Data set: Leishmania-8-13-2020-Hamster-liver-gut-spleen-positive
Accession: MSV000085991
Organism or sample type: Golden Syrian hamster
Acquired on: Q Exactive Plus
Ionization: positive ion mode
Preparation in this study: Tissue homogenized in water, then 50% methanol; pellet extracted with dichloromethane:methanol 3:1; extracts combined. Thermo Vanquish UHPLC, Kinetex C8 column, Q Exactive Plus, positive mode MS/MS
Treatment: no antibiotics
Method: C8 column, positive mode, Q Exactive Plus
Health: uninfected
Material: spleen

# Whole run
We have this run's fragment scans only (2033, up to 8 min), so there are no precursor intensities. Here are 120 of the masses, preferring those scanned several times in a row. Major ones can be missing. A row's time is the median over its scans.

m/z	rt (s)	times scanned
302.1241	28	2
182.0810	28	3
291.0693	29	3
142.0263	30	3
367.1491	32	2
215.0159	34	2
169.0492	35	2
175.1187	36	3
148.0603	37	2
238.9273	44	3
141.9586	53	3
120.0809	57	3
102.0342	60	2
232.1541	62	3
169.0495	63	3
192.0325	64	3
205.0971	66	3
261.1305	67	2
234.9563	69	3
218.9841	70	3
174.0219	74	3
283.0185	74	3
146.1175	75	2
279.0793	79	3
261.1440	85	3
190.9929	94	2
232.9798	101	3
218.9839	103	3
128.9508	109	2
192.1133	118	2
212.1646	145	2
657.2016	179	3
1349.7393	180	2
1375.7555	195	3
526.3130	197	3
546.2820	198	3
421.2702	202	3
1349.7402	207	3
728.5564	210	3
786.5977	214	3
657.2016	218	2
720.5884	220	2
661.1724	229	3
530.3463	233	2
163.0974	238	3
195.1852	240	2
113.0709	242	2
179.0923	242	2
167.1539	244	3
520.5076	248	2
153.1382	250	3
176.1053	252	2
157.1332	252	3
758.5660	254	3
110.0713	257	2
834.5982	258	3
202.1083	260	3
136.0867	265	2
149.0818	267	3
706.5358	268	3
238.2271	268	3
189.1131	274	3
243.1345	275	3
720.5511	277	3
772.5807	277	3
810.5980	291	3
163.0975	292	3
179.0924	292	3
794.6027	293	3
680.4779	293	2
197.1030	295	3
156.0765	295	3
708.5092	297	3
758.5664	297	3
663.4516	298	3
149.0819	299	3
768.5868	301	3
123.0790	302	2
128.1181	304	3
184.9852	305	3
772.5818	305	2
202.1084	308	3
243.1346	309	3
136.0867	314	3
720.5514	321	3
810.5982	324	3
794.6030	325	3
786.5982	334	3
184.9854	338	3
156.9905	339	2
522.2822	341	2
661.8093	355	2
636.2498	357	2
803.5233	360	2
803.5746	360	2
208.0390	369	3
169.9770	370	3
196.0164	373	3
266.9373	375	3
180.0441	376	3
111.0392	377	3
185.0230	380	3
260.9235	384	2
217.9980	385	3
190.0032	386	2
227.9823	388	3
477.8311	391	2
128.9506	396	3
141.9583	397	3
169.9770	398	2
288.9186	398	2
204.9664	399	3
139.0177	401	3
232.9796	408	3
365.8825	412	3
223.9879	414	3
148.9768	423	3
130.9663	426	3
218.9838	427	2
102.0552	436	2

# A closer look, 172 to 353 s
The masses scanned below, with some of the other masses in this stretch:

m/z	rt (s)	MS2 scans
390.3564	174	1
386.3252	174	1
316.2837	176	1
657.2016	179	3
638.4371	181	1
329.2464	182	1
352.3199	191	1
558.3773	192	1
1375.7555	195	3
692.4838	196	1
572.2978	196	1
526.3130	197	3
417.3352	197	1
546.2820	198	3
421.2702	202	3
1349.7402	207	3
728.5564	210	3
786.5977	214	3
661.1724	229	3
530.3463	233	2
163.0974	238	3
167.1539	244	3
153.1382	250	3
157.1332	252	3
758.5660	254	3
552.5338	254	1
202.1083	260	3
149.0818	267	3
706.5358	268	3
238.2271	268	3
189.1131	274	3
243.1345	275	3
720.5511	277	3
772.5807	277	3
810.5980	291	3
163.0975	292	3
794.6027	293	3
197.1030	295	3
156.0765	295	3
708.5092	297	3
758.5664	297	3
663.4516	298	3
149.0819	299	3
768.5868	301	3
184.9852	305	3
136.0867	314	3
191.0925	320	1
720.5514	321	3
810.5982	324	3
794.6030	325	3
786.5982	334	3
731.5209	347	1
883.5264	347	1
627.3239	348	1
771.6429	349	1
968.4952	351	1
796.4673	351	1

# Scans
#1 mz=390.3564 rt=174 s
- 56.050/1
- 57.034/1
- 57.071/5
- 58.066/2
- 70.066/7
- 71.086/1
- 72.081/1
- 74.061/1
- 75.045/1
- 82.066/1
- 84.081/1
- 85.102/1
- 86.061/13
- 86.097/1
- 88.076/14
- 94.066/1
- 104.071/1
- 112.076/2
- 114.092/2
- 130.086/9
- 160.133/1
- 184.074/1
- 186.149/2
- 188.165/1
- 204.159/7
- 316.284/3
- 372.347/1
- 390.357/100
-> Composition C22H48NO4+; not identified further. Estimated probability 0.99.
Fragment ions:
- 56.050 C3H6N+
- 57.034 C3H5O+
- 57.071 C4H9+
- 58.066 C3H8N+
- 70.066 C4H8N+
- 71.086 C5H11+
- 72.081 C4H10N+
- 74.061 C3H8NO+
- 75.045 C3H7O2+
- 82.066 C5H8N+
- 85.102 C6H13+
- 86.061 C4H8NO+
- 86.097 C5H12N+
- 88.076 C4H10NO+
- 94.066 C6H8N+
- 112.076 C6H10NO+
- 114.092 C6H12NO+
- 130.086 C6H12NO2+
- 160.133 C8H18NO2+
- 186.149 C10H20NO2+
- 188.165 C10H22NO2+
- 204.159 C10H22NO3+
- 372.347 C22H46NO3+ loss of H2O
- 390.357 C22H48NO4+ (precursor)

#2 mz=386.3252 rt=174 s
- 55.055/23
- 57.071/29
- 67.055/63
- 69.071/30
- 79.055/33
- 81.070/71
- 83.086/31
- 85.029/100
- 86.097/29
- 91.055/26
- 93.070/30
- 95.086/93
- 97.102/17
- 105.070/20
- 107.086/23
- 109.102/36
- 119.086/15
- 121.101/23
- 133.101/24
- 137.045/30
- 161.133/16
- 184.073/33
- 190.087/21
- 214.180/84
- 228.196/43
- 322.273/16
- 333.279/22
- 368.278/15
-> The ion is best explained as C22H44NO4+.
Fragment ions:
- 55.055 C4H7+
- 57.071 C4H9+
- 67.055 C5H7+
- 69.071 C5H9+
- 79.055 C6H7+
- 81.070 C6H9+
- 83.086 C6H11+
- 85.029 C4H5O2+
- 86.097 C5H12N+
- 91.055 C7H7+
- 93.070 C7H9+
- 95.086 C7H11+
- 97.102 C7H13+
- 105.070 C8H9+
- 107.086 C8H11+
- 109.102 C8H13+
- 119.086 C9H11+
- 121.101 C9H13+
- 133.101 C10H13+
- 161.133 C12H17+
- 214.180 C12H24NO2+
- 228.196 C13H26NO2+
- 322.273 C20H36NO2+
- 333.279 C22H37O2+ loss of 2 H2O + NH3

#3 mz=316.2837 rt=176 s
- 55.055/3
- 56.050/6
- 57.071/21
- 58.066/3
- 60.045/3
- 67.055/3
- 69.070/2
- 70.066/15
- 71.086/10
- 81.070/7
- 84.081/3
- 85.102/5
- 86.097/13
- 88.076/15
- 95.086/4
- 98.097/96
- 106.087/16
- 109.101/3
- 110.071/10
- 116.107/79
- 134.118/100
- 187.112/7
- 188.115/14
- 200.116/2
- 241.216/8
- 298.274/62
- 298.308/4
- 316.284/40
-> Composition C18H38NO3+; not identified further. Estimated probability 1.00. Class: Fatty Acyls.
Fragment ions:
- 56.050 C3H6N+
- 57.071 C4H9+
- 70.066 C4H8N+
- 71.086 C5H11+
- 81.070 C6H9+
- 85.102 C6H13+
- 86.097 C5H12N+
- 88.076 C4H10NO+
- 98.097 C6H12N+
- 106.087 C4H12NO2+
- 116.107 C6H14NO+
- 134.118 C6H16NO2+
- 241.216 C15H29O2+ loss of C3H9NO
- 298.274 C18H36NO2+ loss of H2O
- 316.284 C18H38NO3+ (precursor)

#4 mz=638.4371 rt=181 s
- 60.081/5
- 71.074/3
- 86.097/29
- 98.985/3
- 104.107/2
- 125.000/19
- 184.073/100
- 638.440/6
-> Composition C32H65NO9P+; not identified further. Estimated probability 0.98.
Fragment ions:
- 60.081 C3H10N+
- 86.097 C5H12N+
- 125.000 C2H6O4P+
- 184.073 C5H15NO4P+
- 638.440 C32H65NO9P+ (precursor)

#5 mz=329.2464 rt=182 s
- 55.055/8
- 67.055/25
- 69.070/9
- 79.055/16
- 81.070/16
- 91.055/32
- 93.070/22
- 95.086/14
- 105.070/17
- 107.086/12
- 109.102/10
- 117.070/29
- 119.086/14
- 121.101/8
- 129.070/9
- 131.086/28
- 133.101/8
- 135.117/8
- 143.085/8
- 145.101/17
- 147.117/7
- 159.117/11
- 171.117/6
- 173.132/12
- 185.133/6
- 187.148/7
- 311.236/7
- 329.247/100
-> Lipid FA 22:6 (C22H32O2, [M+H]+), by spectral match.
Fragment ions:
- 55.055 C4H7+
- 67.055 C5H7+
- 69.070 C5H9+
- 79.055 C6H7+
- 81.070 C6H9+
- 91.055 C7H7+
- 93.070 C7H9+
- 95.086 C7H11+
- 105.070 C8H9+
- 107.086 C8H11+
- 109.102 C8H13+
- 117.070 C9H9+
- 119.086 C9H11+
- 121.101 C9H13+
- 129.070 C10H9+
- 131.086 C10H11+
- 133.101 C10H13+
- 135.117 C10H15+
- 143.085 C11H11+
- 145.101 C11H13+
- 147.117 C11H15+
- 159.117 C12H15+
- 171.117 C13H15+
- 173.132 C13H17+
- 185.133 C14H17+
- 187.148 C14H19+
- 329.247 C22H33O2+ (precursor)

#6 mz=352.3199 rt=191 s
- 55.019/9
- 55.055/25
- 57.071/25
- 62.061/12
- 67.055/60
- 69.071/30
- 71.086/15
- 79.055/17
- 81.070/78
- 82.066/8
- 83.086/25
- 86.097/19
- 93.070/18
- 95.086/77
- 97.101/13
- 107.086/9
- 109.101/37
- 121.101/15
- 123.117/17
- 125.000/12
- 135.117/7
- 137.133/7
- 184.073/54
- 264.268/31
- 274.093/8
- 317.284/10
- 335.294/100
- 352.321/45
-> Formula C22H41NO2 ([M+H]+), rings plus double bonds: 3. No structure assigned.
Fragment ions:
- 55.019 C3H3O+
- 55.055 C4H7+
- 57.071 C4H9+
- 62.061 C2H8NO+
- 67.055 C5H7+
- 69.071 C5H9+
- 71.086 C5H11+
- 79.055 C6H7+
- 81.070 C6H9+
- 82.066 C5H8N+
- 83.086 C6H11+
- 86.097 C5H12N+
- 93.070 C7H9+
- 95.086 C7H11+
- 97.101 C7H13+
- 107.086 C8H11+
- 109.101 C8H13+
- 121.101 C9H13+
- 123.117 C9H15+
- 135.117 C10H15+
- 137.133 C10H17+
- 264.268 C18H34N+ loss of C4H8O2
- 317.284 C22H37O+ loss of H2O + NH3
- 335.294 C22H39O2+ loss of NH3
- 352.321 C22H42NO2+ (precursor)

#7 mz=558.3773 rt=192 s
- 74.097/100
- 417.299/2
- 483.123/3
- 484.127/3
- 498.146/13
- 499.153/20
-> Small ions: 74.097 C4H12N+. Candidate ion formulas, none certain: C33H52NO6+, score 0.38.

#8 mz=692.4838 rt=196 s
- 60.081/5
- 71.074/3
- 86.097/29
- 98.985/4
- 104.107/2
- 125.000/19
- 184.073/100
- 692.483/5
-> Composition C36H71NO9P+; not identified further. Estimated probability 0.97.
Fragment ions:
- 60.081 C3H10N+
- 86.097 C5H12N+
- 125.000 C2H6O4P+
- 184.073 C5H15NO4P+
- 692.483 C36H71NO9P+ (precursor)

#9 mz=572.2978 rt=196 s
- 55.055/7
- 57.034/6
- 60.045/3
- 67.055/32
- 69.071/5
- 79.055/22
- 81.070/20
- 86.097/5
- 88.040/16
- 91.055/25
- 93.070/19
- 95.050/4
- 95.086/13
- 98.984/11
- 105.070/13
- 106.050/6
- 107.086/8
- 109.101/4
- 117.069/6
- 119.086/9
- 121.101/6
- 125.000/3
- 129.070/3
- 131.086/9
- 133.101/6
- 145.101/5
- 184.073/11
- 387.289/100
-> Lipid LPS 22:5 (C28H46NO9P, [M+H]+); chains and positions are not fixed. Estimated probability 0.91.
Fragment ions:
- 55.055 C4H7+
- 57.034 C3H5O+
- 67.055 C5H7+
- 69.071 C5H9+
- 79.055 C6H7+
- 81.070 C6H9+
- 86.097 C5H12N+
- 88.040 C3H6NO2+
- 91.055 C7H7+
- 93.070 C7H9+
- 95.050 C6H7O+
- 95.086 C7H11+
- 98.984 H4O4P+
- 105.070 C8H9+
- 106.050 C3H8NO3+
- 107.086 C8H11+
- 117.069 C9H9+
- 119.086 C9H11+
- 121.101 C9H13+
- 131.086 C10H11+
- 133.101 C10H13+
- 145.101 C11H13+
- 184.073 C5H15NO4P+
- 387.289 C25H39O3+

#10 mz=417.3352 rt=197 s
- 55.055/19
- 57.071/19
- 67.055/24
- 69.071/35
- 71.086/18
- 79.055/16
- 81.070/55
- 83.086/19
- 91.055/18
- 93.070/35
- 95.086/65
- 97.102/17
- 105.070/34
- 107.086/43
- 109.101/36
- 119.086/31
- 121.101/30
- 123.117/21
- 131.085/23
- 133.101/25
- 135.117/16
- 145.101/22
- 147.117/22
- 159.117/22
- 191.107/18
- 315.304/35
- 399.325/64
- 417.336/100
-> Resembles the [M+H-H2O]+ spectrum of cholestan-6-oxo-3,5-diol (LMST01010126) (CC(C)CCCC(C)C1CCC2C3CC(=O)C4(O)CC(O)CCC4(C)C3CCC12C, m/z 401.3414); the precursor differs by +O. Ion formula C27H45O3+. The formula is firmer than the structure.
Fragment ions:
- 55.055 C4H7+
- 57.071 C4H9+
- 67.055 C5H7+
- 69.071 C5H9+
- 71.086 C5H11+
- 81.070 C6H9+
- 83.086 C6H11+
- 93.070 C7H9+
- 95.086 C7H11+
- 97.102 C7H13+
- 105.070 C8H9+
- 107.086 C8H11+
- 109.101 C8H13+
- 119.086 C9H11+
- 121.101 C9H13+
- 123.117 C9H15+
- 131.085 C10H11+
- 133.101 C10H13+
- 135.117 C10H15+
- 145.101 C11H13+
- 147.117 C11H15+
- 159.117 C12H15+
- 191.107 C12H15O2+
- 399.325 C27H43O2+ loss of H2O
- 417.336 C27H45O3+ (precursor)

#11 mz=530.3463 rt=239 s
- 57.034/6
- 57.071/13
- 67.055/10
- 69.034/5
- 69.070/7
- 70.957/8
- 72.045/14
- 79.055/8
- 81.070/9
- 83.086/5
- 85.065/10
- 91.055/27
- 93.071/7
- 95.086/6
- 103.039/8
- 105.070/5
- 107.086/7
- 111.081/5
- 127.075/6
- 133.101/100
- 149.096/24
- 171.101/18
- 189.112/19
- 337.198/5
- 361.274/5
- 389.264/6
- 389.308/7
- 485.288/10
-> Likely formula C31H44O6 ([M+NH4]+, ion C31H48NO6+). A better scan would help confirm this. Estimated probability 0.75.
Fragment ions:
- 57.034 C3H5O+
- 57.071 C4H9+
- 67.055 C5H7+
- 69.034 C4H5O+
- 69.070 C5H9+
- 79.055 C6H7+
- 81.070 C6H9+
- 83.086 C6H11+
- 85.065 C5H9O+
- 91.055 C7H7+
- 93.071 C7H9+
- 95.086 C7H11+
- 103.039 C4H7O3+
- 105.070 C8H9+
- 107.086 C8H11+
- 111.081 C7H11O+
- 127.075 C7H11O2+
- 133.101 C10H13+
- 149.096 C10H13O+
- 171.101 C9H15O3+
- 361.274 C23H37O3+

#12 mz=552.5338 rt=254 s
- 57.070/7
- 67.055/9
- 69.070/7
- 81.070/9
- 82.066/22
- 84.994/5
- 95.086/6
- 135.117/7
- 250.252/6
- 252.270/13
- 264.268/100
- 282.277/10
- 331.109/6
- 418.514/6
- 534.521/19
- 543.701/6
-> Likely formula C35H69NO3 ([M+H]+, ion C35H70NO3+). Estimated probability 0.96.
Fragment ions:
- 57.070 C4H9+
- 67.055 C5H7+
- 69.070 C5H9+
- 81.070 C6H9+
- 82.066 C5H8N+
- 95.086 C7H11+
- 135.117 C10H15+
- 252.270 C17H34N+
- 264.268 C18H34N+

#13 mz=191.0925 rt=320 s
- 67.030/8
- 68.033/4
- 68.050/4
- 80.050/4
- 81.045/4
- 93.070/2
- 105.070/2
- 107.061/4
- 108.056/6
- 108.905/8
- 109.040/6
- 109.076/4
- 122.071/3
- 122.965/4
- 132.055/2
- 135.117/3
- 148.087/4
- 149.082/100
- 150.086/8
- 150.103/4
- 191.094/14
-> Composition C9H11N4O+; not identified further. Estimated probability 0.99.
Fragment ions:
- 67.030 C3H3N2+
- 108.056 C5H6N3+ loss of C4H5NO
- 109.040 C5H5N2O+ loss of C4H6N2
- 109.076 C6H9N2+ loss of C3H2N2O
- 149.082 C7H9N4+ loss of C2H2O
- 191.094 C9H11N4O+ (precursor)

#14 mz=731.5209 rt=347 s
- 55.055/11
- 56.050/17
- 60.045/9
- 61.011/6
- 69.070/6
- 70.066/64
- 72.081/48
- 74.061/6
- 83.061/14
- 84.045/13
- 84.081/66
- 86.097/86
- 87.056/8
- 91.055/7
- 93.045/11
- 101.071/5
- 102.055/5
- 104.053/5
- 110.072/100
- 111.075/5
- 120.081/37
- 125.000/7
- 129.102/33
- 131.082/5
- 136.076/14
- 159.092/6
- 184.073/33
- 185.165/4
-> Small ions: 159.092 C10H11N2+, 120.081 C8H10N+, 110.072 C5H8N3+, 101.071 C4H9N2O+, 93.045 C5H5N2+, 91.055 C7H7+, 87.056 C3H7N2O+, 86.097 C5H12N+, 84.081 C5H10N+, 84.045 C4H6NO+, 83.061 C4H7N2+, 74.061 C3H8NO+, 72.081 C4H10N+, 70.066 C4H8N+, 69.070 C5H9+, 60.045 C2H6NO+, 56.050 C3H6N+, 55.055 C4H7+.

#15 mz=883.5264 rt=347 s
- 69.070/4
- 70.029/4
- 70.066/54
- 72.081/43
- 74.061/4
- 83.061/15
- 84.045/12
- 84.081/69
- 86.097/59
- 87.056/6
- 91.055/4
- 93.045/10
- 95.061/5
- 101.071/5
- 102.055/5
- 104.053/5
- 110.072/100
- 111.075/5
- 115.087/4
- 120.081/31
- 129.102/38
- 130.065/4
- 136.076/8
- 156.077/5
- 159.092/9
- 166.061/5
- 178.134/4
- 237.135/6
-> Small ions: 159.092 C10H11N2+, 156.077 C6H10N3O2+, 120.081 C8H10N+, 110.072 C5H8N3+, 93.045 C5H5N2+, 87.056 C3H7N2O+, 86.097 C5H12N+, 84.081 C5H10N+, 84.045 C4H6NO+, 83.061 C4H7N2+, 72.081 C4H10N+, 70.066 C4H8N+.

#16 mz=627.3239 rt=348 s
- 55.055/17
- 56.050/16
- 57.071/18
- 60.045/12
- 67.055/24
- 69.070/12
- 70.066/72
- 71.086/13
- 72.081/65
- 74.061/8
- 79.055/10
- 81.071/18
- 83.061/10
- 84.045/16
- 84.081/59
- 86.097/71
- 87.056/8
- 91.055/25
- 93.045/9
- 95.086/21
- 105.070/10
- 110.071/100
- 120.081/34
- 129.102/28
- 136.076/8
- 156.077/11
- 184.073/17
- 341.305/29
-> Small ions: 156.077 C6H10N3O2+, 120.081 C8H10N+, 110.071 C5H8N3+, 105.070 C8H9+, 95.086 C7H11+, 93.045 C5H5N2+, 91.055 C7H7+, 87.056 C3H7N2O+, 86.097 C5H12N+, 84.081 C5H10N+, 84.045 C4H6NO+, 83.061 C4H7N2+, 81.071 C6H9+, 79.055 C6H7+, 74.061 C3H8NO+, 72.081 C4H10N+, 71.086 C5H11+, 70.066 C4H8N+, 69.070 C5H9+, 67.055 C5H7+, 60.045 C2H6NO+, 57.071 C4H9+, 56.050 C3H6N+, 55.055 C4H7+.

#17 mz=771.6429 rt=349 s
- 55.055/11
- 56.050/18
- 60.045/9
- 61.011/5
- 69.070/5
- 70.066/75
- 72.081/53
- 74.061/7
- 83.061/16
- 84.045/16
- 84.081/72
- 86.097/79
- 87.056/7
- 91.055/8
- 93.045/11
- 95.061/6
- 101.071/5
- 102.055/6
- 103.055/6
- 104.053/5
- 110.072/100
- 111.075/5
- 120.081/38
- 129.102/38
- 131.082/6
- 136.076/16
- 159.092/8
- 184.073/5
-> Small ions: 159.092 C10H11N2+, 131.082 C5H11N2O2+, 120.081 C8H10N+, 110.072 C5H8N3+, 103.055 C8H7+, 102.055 C4H8NO2+, 101.071 C4H9N2O+, 95.061 C5H7N2+, 93.045 C5H5N2+, 91.055 C7H7+, 87.056 C3H7N2O+, 86.097 C5H12N+, 84.081 C5H10N+, 84.045 C4H6NO+, 83.061 C4H7N2+, 74.061 C3H8NO+, 72.081 C4H10N+, 70.066 C4H8N+, 60.045 C2H6NO+, 56.050 C3H6N+, 55.055 C4H7+.

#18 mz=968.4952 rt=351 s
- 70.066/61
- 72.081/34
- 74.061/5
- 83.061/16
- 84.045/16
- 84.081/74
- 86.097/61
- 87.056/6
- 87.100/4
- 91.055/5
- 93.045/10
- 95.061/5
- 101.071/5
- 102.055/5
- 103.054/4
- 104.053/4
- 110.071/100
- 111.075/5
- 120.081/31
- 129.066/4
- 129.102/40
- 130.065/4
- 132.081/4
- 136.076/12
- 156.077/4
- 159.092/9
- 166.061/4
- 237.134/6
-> Small ions: 159.092 C10H11N2+, 120.081 C8H10N+, 110.071 C5H8N3+, 102.055 C4H8NO2+, 93.045 C5H5N2+, 91.055 C7H7+, 87.056 C3H7N2O+, 86.097 C5H12N+, 84.081 C5H10N+, 84.045 C4H6NO+, 83.061 C4H7N2+, 72.081 C4H10N+, 70.066 C4H8N+.

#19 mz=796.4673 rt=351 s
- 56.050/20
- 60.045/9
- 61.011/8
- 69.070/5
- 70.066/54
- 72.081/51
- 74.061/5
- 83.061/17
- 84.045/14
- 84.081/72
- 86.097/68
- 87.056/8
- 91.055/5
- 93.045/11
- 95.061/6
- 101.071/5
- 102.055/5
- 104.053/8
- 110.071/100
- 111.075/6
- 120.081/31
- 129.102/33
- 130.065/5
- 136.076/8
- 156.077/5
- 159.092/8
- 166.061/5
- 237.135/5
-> Small ions: 159.092 C10H11N2+, 156.077 C6H10N3O2+, 120.081 C8H10N+, 110.071 C5H8N3+, 101.071 C4H9N2O+, 95.061 C5H7N2+, 93.045 C5H5N2+, 87.056 C3H7N2O+, 86.097 C5H12N+, 84.081 C5H10N+, 84.045 C4H6NO+, 83.061 C4H7N2+, 72.081 C4H10N+, 70.066 C4H8N+, 60.045 C2H6NO+, 56.050 C3H6N+.

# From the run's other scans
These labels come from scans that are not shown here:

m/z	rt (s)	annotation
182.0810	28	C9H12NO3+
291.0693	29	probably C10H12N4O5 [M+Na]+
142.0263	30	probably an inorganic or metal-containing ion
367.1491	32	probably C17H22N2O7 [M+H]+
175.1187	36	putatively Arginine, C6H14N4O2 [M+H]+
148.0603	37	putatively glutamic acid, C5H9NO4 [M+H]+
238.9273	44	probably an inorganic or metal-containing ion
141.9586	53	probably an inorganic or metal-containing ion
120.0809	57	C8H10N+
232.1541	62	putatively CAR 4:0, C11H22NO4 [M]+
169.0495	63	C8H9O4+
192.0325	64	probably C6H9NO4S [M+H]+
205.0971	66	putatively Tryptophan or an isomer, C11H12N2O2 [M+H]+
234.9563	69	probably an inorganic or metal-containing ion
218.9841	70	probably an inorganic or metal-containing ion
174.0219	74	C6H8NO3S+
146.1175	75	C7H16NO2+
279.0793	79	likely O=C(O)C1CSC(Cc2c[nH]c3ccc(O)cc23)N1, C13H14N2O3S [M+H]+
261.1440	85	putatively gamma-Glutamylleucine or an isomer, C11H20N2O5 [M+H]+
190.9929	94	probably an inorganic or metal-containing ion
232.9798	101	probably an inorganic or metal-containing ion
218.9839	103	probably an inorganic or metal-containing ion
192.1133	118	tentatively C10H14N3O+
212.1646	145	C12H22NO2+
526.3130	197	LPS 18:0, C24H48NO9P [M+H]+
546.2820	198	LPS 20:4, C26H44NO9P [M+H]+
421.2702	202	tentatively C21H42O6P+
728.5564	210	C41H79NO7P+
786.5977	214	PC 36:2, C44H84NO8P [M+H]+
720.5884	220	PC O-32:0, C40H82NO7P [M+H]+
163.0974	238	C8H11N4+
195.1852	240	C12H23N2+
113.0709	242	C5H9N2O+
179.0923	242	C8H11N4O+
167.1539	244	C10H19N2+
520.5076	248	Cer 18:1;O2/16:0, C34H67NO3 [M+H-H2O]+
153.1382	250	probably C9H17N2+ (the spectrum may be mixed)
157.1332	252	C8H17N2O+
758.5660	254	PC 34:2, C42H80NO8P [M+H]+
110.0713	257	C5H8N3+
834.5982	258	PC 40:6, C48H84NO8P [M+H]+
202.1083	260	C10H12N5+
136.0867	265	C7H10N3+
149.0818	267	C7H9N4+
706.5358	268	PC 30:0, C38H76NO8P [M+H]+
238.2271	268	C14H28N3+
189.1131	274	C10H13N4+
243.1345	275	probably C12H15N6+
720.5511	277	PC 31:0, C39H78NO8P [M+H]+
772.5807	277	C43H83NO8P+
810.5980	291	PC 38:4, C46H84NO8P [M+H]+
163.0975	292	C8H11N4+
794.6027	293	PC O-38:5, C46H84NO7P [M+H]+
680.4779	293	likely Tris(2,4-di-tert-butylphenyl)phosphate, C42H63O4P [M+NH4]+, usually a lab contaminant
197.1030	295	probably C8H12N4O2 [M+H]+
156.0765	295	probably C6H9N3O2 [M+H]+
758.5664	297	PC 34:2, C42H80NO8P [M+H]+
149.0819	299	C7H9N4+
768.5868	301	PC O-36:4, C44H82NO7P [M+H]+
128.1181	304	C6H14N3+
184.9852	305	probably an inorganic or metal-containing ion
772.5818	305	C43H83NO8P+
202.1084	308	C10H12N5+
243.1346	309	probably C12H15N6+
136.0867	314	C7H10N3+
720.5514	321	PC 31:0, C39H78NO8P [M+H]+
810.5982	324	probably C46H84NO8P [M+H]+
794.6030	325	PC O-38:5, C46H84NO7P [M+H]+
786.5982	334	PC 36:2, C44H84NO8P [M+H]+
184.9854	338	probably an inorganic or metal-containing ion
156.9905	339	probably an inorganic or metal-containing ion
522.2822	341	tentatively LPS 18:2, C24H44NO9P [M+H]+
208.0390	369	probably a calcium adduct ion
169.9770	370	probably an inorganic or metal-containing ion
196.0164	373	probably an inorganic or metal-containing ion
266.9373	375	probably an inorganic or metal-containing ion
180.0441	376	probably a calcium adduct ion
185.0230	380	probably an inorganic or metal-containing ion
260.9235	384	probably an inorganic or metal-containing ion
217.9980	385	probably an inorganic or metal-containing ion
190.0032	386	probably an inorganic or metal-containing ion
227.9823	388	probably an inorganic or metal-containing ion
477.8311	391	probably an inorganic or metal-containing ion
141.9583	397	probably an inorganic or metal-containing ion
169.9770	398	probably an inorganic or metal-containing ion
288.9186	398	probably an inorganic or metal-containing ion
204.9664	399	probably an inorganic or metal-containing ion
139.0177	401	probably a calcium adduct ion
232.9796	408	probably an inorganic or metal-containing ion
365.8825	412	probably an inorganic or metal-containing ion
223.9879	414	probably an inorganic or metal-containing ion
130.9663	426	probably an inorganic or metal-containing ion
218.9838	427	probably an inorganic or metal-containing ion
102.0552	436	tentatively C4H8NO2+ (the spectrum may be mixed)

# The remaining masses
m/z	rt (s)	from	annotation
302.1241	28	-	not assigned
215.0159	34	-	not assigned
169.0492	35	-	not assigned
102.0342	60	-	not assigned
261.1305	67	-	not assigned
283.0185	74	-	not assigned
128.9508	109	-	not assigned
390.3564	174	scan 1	C22H48NO4+
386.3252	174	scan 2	C22H44NO4+
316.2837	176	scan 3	C18H38NO3+
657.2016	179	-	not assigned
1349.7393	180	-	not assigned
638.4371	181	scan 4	C32H65NO9P+
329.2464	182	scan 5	putatively FA 22:6, C22H32O2 [M+H]+
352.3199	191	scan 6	probably C22H41NO2 [M+H]+
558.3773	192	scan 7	not assigned
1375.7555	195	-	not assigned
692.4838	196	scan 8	C36H71NO9P+
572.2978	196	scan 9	LPS 22:5, C28H46NO9P [M+H]+
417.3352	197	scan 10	C27H45O3+
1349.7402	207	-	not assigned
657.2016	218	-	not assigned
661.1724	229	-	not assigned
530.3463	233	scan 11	probably C31H44O6 [M+NH4]+
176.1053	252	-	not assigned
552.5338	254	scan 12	probably C35H69NO3 [M+H]+
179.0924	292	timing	probably [M+H-H2O]+ of the molecule that gives 197.1030 (C8H12N4O2)
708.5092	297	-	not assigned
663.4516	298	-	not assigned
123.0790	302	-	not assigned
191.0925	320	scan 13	C9H11N4O+
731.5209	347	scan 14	not assigned
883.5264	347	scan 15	not assigned
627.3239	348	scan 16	not assigned
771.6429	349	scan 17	not assigned
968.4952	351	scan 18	not assigned
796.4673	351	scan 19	not assigned
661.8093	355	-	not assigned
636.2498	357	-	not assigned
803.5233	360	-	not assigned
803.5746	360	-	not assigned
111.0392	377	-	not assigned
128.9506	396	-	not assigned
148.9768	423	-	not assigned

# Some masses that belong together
- At 295 s, 2 masses probably come from one molecule, C8H12N4O2: 197.1030 [M+H]+ and 179.0924 [M+H-H2O]+.